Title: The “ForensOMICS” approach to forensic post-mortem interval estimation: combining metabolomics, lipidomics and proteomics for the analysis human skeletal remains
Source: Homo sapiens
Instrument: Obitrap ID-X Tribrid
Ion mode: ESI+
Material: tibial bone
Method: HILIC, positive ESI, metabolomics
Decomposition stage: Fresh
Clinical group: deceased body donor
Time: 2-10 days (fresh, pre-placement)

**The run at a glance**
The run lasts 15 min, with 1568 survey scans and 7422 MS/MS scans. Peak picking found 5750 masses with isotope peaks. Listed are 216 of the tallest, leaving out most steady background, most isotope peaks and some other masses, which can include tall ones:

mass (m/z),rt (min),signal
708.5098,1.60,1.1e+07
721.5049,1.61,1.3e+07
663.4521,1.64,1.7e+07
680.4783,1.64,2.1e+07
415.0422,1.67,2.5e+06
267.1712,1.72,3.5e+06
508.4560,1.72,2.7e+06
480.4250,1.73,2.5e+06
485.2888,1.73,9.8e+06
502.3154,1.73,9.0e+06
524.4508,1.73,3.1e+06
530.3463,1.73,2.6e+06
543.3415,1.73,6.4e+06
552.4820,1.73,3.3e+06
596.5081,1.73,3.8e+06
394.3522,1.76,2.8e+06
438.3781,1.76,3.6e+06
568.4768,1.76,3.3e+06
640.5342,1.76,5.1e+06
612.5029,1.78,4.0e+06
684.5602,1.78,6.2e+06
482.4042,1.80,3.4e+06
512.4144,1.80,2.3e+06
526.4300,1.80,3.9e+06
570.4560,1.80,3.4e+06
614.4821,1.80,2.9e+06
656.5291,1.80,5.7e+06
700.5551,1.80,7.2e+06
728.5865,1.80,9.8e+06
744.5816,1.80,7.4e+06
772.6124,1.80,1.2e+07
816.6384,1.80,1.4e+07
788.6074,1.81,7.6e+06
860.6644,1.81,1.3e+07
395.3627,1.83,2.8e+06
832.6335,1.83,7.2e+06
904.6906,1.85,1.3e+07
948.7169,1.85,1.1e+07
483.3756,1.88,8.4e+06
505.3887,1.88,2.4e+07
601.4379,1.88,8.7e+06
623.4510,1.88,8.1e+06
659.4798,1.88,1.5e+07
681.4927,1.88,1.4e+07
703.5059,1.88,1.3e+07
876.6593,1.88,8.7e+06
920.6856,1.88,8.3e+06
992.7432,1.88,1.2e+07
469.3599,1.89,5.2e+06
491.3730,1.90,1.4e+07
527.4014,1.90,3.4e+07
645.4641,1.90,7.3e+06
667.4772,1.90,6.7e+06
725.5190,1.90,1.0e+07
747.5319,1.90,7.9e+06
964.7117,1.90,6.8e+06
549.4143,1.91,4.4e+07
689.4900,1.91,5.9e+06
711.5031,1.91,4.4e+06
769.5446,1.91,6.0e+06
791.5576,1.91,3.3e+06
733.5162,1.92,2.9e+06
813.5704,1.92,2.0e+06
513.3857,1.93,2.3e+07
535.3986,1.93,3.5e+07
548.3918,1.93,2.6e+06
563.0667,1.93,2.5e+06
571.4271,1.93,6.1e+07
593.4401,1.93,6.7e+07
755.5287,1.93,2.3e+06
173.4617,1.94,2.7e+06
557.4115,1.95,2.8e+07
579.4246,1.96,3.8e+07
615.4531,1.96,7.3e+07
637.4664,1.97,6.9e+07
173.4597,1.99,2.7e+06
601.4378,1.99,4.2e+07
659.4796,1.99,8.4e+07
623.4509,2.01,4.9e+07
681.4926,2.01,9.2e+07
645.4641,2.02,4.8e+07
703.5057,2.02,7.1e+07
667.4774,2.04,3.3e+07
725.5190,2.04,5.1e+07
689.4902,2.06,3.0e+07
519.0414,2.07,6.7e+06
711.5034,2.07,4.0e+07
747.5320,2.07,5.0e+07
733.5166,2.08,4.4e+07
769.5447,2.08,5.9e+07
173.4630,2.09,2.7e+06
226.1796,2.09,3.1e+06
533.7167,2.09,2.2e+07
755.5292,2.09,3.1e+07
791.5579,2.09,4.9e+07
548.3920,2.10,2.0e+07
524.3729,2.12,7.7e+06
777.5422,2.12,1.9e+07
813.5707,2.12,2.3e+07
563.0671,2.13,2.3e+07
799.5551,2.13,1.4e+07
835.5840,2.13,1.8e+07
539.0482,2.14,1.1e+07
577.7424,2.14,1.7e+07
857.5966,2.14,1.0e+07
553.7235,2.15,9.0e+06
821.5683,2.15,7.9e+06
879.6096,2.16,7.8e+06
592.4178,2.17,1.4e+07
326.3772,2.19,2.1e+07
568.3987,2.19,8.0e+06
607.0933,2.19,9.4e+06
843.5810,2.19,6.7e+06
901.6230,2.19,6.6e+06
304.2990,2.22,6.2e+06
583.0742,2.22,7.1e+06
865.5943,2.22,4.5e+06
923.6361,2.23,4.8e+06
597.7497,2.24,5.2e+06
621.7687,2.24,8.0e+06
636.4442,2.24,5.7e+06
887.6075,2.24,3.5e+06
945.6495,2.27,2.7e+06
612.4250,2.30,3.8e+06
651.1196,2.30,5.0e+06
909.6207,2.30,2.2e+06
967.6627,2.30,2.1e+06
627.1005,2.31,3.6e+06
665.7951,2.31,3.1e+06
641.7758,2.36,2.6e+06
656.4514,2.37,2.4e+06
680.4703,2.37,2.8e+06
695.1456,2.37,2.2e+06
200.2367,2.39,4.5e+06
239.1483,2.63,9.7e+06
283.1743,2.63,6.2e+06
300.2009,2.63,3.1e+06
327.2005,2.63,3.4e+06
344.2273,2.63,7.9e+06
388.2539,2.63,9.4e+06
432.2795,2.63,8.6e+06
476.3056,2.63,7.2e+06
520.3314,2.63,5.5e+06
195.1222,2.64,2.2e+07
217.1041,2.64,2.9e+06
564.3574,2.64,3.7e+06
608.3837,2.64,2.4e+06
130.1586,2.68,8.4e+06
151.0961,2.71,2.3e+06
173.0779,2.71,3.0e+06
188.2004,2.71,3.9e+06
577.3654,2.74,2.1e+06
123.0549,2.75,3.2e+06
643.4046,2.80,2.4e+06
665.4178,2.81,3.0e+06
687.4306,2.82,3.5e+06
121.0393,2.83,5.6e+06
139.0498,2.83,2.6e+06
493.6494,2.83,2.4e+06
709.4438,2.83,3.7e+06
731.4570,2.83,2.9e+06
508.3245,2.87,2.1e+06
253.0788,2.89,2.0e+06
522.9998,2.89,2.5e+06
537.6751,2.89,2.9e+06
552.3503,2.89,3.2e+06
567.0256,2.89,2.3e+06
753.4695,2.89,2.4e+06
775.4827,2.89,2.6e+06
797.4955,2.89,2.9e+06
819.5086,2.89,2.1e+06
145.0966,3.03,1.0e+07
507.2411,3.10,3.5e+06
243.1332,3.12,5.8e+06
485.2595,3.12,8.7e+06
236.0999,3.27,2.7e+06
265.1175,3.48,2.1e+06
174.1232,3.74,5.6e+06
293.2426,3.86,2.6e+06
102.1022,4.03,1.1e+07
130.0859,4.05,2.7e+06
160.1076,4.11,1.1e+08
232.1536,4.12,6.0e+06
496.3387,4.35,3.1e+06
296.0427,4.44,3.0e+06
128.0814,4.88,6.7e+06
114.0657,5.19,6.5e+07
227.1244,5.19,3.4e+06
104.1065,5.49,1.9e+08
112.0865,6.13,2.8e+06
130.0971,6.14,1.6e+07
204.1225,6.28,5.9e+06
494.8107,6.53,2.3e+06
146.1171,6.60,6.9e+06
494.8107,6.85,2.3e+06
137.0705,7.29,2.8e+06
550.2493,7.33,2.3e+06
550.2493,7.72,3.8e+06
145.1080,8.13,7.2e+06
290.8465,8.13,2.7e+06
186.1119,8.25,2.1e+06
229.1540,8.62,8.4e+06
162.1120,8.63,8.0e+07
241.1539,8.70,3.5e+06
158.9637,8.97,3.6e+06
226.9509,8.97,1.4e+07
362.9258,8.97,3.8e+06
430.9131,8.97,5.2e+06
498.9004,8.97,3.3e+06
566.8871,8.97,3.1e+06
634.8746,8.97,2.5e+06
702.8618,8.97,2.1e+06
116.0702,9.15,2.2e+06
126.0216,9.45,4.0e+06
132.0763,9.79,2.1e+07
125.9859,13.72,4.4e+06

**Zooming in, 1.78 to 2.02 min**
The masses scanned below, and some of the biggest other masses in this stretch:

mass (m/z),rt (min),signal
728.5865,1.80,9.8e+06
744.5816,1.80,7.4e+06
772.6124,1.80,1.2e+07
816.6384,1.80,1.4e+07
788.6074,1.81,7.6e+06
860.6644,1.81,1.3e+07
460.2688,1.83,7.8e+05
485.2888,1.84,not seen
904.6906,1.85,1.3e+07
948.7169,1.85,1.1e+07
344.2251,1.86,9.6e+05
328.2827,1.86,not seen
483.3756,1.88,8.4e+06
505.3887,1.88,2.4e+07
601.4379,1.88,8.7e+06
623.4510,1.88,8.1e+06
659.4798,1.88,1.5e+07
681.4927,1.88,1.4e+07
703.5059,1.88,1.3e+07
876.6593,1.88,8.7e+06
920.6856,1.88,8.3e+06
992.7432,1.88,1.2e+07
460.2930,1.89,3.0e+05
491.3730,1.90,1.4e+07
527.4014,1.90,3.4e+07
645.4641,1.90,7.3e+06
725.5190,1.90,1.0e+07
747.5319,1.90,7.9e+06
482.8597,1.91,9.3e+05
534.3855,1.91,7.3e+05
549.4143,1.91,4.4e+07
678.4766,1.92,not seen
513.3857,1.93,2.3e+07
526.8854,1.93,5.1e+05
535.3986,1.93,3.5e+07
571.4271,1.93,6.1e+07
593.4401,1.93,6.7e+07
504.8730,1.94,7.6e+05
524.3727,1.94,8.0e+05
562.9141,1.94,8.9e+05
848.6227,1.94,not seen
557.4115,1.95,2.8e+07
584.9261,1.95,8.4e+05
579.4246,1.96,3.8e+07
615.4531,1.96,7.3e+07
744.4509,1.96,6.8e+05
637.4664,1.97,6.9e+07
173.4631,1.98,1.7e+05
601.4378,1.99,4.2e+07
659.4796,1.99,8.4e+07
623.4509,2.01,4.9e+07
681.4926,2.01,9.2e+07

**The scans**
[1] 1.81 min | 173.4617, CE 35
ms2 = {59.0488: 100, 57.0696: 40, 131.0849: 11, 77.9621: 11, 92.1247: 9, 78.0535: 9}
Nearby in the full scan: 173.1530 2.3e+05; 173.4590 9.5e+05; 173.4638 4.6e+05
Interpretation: No formula scored well. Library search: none.

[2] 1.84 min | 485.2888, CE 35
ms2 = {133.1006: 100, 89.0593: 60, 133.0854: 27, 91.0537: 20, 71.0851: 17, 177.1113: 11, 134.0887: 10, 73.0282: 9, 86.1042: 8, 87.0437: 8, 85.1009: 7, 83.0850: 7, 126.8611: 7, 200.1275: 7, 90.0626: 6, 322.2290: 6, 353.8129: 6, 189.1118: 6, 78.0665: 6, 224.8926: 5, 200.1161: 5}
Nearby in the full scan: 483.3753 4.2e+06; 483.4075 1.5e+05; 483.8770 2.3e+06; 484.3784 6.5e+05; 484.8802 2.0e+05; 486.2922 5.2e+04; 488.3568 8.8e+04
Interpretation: Tentatively CCCc1ccc(C2OC(C(O)CO)C3OC(c4ccc(CCC)cc4)OC(CCC)C3O2)cc1 (C29H40O6, [M+H]+). Estimated probability 0.64.
Fragment ions: 71.0851 C5H11+ | 73.0282 C3H5O2+ | 83.0850 C6H11+ | 85.1009 C6H13+ | 87.0437 C4H7O2+ | 91.0537 C7H7+ | 133.1006 C10H13+ | 189.1118 C9H17O4+
Ranked candidates for C29H40O6 [M+H]+: CCCc1ccc(C2OC(C(O)CO)C3OC(c4ccc(CCC)cc4)OC(CCC)C3O2)cc1, p=64% | something else, p=36%

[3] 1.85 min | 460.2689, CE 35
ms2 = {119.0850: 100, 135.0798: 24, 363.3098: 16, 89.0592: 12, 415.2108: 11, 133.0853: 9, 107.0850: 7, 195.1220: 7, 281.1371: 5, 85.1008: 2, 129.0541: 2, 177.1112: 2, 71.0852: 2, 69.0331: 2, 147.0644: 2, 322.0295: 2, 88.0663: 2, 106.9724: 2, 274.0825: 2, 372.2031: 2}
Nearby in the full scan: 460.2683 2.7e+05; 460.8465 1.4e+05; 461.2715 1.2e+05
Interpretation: Neutral losses: C2H7N to 415.2108. Tentative formulas, best first: C26H38NO6+ 0.42. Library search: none.

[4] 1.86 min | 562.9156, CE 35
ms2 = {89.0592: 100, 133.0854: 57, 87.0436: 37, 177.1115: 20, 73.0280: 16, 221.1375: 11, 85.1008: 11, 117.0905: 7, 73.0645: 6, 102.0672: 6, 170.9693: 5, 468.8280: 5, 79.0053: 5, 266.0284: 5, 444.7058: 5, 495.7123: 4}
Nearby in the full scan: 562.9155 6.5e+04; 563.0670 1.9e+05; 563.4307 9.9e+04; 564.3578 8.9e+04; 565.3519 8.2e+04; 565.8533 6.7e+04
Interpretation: No formula scored well. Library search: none. The spectrum may be mixed.

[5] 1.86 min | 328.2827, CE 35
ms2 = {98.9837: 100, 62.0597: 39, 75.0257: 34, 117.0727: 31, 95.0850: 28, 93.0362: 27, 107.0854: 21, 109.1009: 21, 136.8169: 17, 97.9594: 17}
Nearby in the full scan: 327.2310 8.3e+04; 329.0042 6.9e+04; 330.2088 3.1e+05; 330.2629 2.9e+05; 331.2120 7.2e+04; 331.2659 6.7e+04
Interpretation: Ion formula C19H38NO3+; adduct and structure open. A better scan would help confirm this. Some main peaks are unassigned, so the spectrum may be mixed.

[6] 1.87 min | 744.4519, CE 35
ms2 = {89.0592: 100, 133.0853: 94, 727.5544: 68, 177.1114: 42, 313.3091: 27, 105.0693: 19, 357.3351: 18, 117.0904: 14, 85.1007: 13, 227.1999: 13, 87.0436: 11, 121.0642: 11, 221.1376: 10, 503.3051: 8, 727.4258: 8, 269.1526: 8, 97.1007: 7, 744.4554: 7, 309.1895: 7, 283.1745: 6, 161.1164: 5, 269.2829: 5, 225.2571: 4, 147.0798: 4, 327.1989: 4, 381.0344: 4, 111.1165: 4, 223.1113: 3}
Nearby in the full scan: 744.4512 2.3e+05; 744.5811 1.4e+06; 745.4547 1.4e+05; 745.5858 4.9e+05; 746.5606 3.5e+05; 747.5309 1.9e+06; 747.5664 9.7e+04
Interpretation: C38H66NO13+; most likely C38H62O13 as [M+NH4]+. No structure assigned. A better scan would help confirm this. Estimated probability 0.83. The spectrum may be mixed.
Fragment ions: 85.1007 C6H13+ | 87.0436 C4H7O2+ | 89.0592 C4H9O2+ | 97.1007 C7H13+ | 105.0693 C8H9+ | 117.0904 C6H13O2+ | 121.0642 C8H9O+ | 133.0853 C6H13O3+ | 147.0798 C10H11O+ | 161.1164 C8H17O3+ | 177.1114 C8H17O4+ | 221.1376 C10H21O5+ | 225.2571 C16H33+ | 227.1999 C14H27O2+ | 269.1526 C18H21O2+ | 269.2829 C18H37O+ | 283.1745 C12H27O7+ | 309.1895 C14H29O7+ | 313.3091 C20H41O2+ | 357.3351 C22H45O3+ | 503.3051 C22H47O12+ | 744.4554 C38H66NO13+ precursor
Ranked candidates for C38H62O13 [M+NH4]+: CC(c1ccccc1)c1ccc(OCCOCCOCCOCCOCCOCCOCCOCCOCCOCCOCCOCCO)cc1 (in silico), p=10% | OCCOCCOCCOCCOCCOCCOCCOCCOCCOCCOCCOCCOc1ccc(CCc2ccccc2)cc1 (in silico), p=4% | something else, p=86%

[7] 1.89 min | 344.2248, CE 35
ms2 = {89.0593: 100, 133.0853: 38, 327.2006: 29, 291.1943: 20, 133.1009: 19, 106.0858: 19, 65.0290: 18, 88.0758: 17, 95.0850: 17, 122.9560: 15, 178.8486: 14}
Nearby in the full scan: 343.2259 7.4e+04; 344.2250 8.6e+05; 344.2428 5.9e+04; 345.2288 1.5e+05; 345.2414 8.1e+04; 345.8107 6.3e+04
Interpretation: No formula scored well. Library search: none.

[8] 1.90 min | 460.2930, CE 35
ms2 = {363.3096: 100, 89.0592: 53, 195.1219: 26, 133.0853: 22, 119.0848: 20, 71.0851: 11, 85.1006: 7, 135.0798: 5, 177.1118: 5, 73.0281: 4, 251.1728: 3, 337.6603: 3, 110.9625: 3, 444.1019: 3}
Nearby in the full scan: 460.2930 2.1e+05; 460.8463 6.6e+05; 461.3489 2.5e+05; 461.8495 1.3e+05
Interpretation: [M+NH4]+ of C20H42O8S; probably CCCCCCCCCCCCOCCOCCOCCOCCOS(=O)(=O)O or a near isomer. Estimated probability 0.73. The spectrum may be mixed.
Fragment ions: 71.0851 C5H11+ | 73.0281 C3H5O2+ | 85.1006 C6H13+ | 89.0592 C4H9O2+ | 119.0848 C9H11+ | 133.0853 C6H13O3+ | 135.0798 C9H11O+ | 177.1118 C8H17O4+ | 195.1219 C8H19O5+ | 363.3096 C20H43O5+ loss of H3NO3S

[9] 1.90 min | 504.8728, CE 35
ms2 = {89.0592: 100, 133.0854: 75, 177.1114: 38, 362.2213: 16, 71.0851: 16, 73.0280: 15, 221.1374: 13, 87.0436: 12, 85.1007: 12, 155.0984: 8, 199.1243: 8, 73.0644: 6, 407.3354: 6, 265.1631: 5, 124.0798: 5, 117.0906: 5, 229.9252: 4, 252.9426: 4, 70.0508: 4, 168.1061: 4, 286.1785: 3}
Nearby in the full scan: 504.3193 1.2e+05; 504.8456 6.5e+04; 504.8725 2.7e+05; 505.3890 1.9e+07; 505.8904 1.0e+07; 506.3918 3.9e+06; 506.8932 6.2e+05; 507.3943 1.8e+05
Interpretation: No formula scored well. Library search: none. The spectrum may be mixed.

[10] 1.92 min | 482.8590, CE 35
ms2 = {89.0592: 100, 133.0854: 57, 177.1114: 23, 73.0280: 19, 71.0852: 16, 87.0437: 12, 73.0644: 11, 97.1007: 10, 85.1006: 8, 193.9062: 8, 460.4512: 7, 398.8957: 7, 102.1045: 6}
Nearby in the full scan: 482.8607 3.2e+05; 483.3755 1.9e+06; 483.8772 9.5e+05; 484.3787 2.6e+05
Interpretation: No formula scored well. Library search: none. The spectrum may be mixed.

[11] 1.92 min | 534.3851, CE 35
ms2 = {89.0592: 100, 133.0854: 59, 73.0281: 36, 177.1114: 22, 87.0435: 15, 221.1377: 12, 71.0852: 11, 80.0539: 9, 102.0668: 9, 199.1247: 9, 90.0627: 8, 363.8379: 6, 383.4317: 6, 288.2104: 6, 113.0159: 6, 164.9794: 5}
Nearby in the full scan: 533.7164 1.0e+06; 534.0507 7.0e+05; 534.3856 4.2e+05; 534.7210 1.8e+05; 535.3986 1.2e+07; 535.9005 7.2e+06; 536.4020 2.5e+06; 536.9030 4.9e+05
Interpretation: No formula scored well. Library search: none. The spectrum may be mixed.

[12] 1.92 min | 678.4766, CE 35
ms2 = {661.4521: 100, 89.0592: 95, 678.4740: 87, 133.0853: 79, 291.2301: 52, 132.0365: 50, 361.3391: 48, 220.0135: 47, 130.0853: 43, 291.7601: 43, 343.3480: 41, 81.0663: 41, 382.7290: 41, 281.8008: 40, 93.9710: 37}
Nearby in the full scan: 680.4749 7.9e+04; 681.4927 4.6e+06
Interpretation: Best ion formula, uncertain: C35H68NO11+.

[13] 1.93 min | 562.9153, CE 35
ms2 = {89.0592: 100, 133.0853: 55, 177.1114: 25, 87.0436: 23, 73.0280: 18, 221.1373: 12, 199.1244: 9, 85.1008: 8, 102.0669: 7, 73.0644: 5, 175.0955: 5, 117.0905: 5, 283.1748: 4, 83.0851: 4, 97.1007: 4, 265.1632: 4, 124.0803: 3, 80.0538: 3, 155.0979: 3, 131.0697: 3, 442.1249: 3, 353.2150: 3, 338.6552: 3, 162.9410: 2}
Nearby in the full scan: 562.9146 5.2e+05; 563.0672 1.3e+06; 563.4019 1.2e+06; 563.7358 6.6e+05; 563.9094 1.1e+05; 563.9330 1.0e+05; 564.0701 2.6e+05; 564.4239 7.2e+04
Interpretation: No formula scored well. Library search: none. The spectrum may be mixed.

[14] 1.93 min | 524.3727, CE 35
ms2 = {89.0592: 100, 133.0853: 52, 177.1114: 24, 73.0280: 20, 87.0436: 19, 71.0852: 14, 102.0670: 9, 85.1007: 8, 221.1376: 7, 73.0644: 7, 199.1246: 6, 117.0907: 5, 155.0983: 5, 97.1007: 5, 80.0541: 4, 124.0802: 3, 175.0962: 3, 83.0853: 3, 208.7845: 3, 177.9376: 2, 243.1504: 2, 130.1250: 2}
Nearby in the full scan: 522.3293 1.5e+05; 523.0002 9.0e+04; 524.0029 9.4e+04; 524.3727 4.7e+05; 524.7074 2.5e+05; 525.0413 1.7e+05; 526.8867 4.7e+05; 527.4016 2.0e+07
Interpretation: Reads as multiply charged ion. Another ion of the same compound would help confirm this. Estimated probability 0.90.

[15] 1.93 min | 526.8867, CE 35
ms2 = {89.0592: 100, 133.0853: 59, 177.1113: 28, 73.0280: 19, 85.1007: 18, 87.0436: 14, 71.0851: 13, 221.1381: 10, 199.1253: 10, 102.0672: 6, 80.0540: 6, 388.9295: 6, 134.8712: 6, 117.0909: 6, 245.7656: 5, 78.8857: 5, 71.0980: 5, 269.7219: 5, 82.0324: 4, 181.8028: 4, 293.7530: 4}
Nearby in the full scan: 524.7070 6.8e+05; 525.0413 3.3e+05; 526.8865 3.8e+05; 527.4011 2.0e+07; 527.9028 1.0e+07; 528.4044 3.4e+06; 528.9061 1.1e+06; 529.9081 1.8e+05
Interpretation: No formula scored well. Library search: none. The spectrum may be mixed.

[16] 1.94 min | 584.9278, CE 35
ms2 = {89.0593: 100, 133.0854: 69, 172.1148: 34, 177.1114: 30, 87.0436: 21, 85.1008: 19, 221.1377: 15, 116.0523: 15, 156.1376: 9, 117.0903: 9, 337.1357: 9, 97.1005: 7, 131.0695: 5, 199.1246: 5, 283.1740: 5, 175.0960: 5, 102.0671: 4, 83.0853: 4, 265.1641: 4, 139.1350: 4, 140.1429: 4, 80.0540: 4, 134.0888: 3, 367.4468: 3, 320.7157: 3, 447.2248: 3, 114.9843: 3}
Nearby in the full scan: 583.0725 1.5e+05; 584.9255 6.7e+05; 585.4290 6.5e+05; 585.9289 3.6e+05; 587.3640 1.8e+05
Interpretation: Reads as multiply charged ion. Another ion of the same compound would help confirm this. Estimated probability 0.90.

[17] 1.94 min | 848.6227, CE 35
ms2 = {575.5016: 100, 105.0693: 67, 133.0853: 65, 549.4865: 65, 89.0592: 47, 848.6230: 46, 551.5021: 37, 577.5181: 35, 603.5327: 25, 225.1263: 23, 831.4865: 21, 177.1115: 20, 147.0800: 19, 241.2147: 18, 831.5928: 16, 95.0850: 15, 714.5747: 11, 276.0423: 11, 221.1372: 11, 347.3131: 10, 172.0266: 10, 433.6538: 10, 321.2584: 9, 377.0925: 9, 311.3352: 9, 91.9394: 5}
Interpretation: No formula scored well. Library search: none.

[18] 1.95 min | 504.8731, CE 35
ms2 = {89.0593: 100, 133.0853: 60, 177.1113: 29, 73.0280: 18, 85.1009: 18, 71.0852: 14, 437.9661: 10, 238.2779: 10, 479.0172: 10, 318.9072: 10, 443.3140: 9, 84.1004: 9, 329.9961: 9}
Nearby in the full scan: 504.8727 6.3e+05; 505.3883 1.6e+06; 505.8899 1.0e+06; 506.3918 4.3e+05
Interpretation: No formula scored well. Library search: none. The spectrum may be mixed.

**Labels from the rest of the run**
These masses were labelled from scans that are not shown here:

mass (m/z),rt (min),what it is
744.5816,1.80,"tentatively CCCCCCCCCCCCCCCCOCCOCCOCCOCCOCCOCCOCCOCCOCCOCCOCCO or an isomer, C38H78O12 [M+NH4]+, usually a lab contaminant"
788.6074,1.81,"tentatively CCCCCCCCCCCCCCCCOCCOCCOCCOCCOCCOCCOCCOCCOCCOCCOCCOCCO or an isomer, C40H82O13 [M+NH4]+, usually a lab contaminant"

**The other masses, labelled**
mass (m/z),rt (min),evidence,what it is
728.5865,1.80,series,"likely a PEG-type polymer or detergent, in a series with steps of C2H4O"
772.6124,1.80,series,"likely a PEG-type polymer or detergent, in a series with steps of C2H4O"
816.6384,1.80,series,"likely a PEG-type polymer or detergent, in a series with steps of C2H4O"
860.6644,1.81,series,"likely a PEG-type polymer or detergent, in a series with steps of C2H4O"
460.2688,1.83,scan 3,unknown
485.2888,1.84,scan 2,"tentatively CCCc1ccc(C2OC(C(O)CO)C3OC(c4ccc(CCC)cc4)OC(CCC)C3O2)cc1, C29H40O6 [M+H]+ (not in the survey scan, so doubtful)"
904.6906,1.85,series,"likely a PEG-type polymer or detergent, in a series with steps of C2H4O"
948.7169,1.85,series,"likely a PEG-type polymer or detergent, in a series with steps of C2H4O"
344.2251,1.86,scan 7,unknown
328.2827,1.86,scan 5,"probably C19H38NO3+ (the spectrum may be mixed) (not in the survey scan, so doubtful)"
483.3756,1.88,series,"likely a PEG-type polymer or detergent, in a series with steps of C2H4O"
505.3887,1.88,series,"likely a PEG-type polymer or detergent, in a series with steps of C2H4O"
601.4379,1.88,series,"likely a PEG-type polymer or detergent, in a series with steps of C2H4O"
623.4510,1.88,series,"likely a PEG-type polymer or detergent, in a series with steps of C2H4O"
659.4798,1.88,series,"likely a PEG-type polymer or detergent, in a series with steps of C2H4O"
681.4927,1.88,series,"likely a PEG-type polymer or detergent, in a series with steps of C2H4O"
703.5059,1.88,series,"likely a PEG-type polymer or detergent, in a series with steps of C2H4O"
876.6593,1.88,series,"likely a PEG-type polymer or detergent, in a series with steps of C2H4O"
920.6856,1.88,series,"likely a PEG-type polymer or detergent, in a series with steps of C2H4O"
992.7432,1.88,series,"likely a PEG-type polymer or detergent, in a series with steps of C2H4O"
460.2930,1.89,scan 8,"likely CCCCCCCCCCCCOCCOCCOCCOCCOS(=O)(=O)O or an isomer, C20H42O8S [M+NH4]+ (the spectrum may be mixed), usually a lab contaminant"
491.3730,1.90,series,"likely a PEG-type polymer or detergent, in a series with steps of C2H4O"
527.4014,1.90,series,"likely a PEG-type polymer or detergent, in a series with steps of C2H4O"
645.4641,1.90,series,"likely a PEG-type polymer or detergent, in a series with steps of C2H4O"
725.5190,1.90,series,"likely a PEG-type polymer or detergent, in a series with steps of C2H4O"
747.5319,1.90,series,"likely a PEG-type polymer or detergent, in a series with steps of C2H4O"
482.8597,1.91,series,"likely a PEG-type polymer or detergent, in a series with steps of C2H4O"
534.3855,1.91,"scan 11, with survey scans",probably an isotope peak of 533.7164
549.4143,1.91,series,"likely a PEG-type polymer or detergent, in a series with steps of C2H4O"
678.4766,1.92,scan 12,"tentatively C35H68NO11+ (not in the survey scan, so doubtful)"
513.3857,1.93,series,"likely a PEG-type polymer or detergent, in a series with steps of C2H4O"
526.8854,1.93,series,"likely a PEG-type polymer or detergent, in a series with steps of C2H4O"
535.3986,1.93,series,"likely a PEG-type polymer or detergent, in a series with steps of C2H4O"
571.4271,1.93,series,"likely a PEG-type polymer or detergent, in a series with steps of C2H4O"
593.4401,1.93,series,"likely a PEG-type polymer or detergent, in a series with steps of C2H4O"
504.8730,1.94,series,"likely a PEG-type polymer or detergent, in a series with steps of C2H4O"
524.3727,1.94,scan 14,"probably a multiply charged ion, in a PEG-type series, so probably a contaminant"
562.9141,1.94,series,"likely a PEG-type polymer or detergent, in a series with steps of C2H4O"
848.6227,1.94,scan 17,unknown
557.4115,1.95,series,"likely a PEG-type polymer or detergent, in a series with steps of C2H4O"
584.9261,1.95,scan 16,"probably a multiply charged ion, in a PEG-type series, so probably a contaminant"
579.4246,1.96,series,"likely a PEG-type polymer or detergent, in a series with steps of C2H4O"
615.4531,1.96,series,"likely a PEG-type polymer or detergent, in a series with steps of C2H4O"
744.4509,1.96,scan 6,"probably C38H62O13 [M+NH4]+ (the spectrum may be mixed), in a PEG-type series, so probably a contaminant"
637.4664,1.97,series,"likely a PEG-type polymer or detergent, in a series with steps of C2H4O"
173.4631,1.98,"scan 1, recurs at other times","unknown (perhaps background, or a peak's tail)"
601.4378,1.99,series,"likely a PEG-type polymer or detergent, in a series with steps of C2H4O"
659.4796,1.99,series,"likely a PEG-type polymer or detergent, in a series with steps of C2H4O"
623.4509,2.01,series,"likely a PEG-type polymer or detergent, in a series with steps of C2H4O"
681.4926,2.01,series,"likely a PEG-type polymer or detergent, in a series with steps of C2H4O"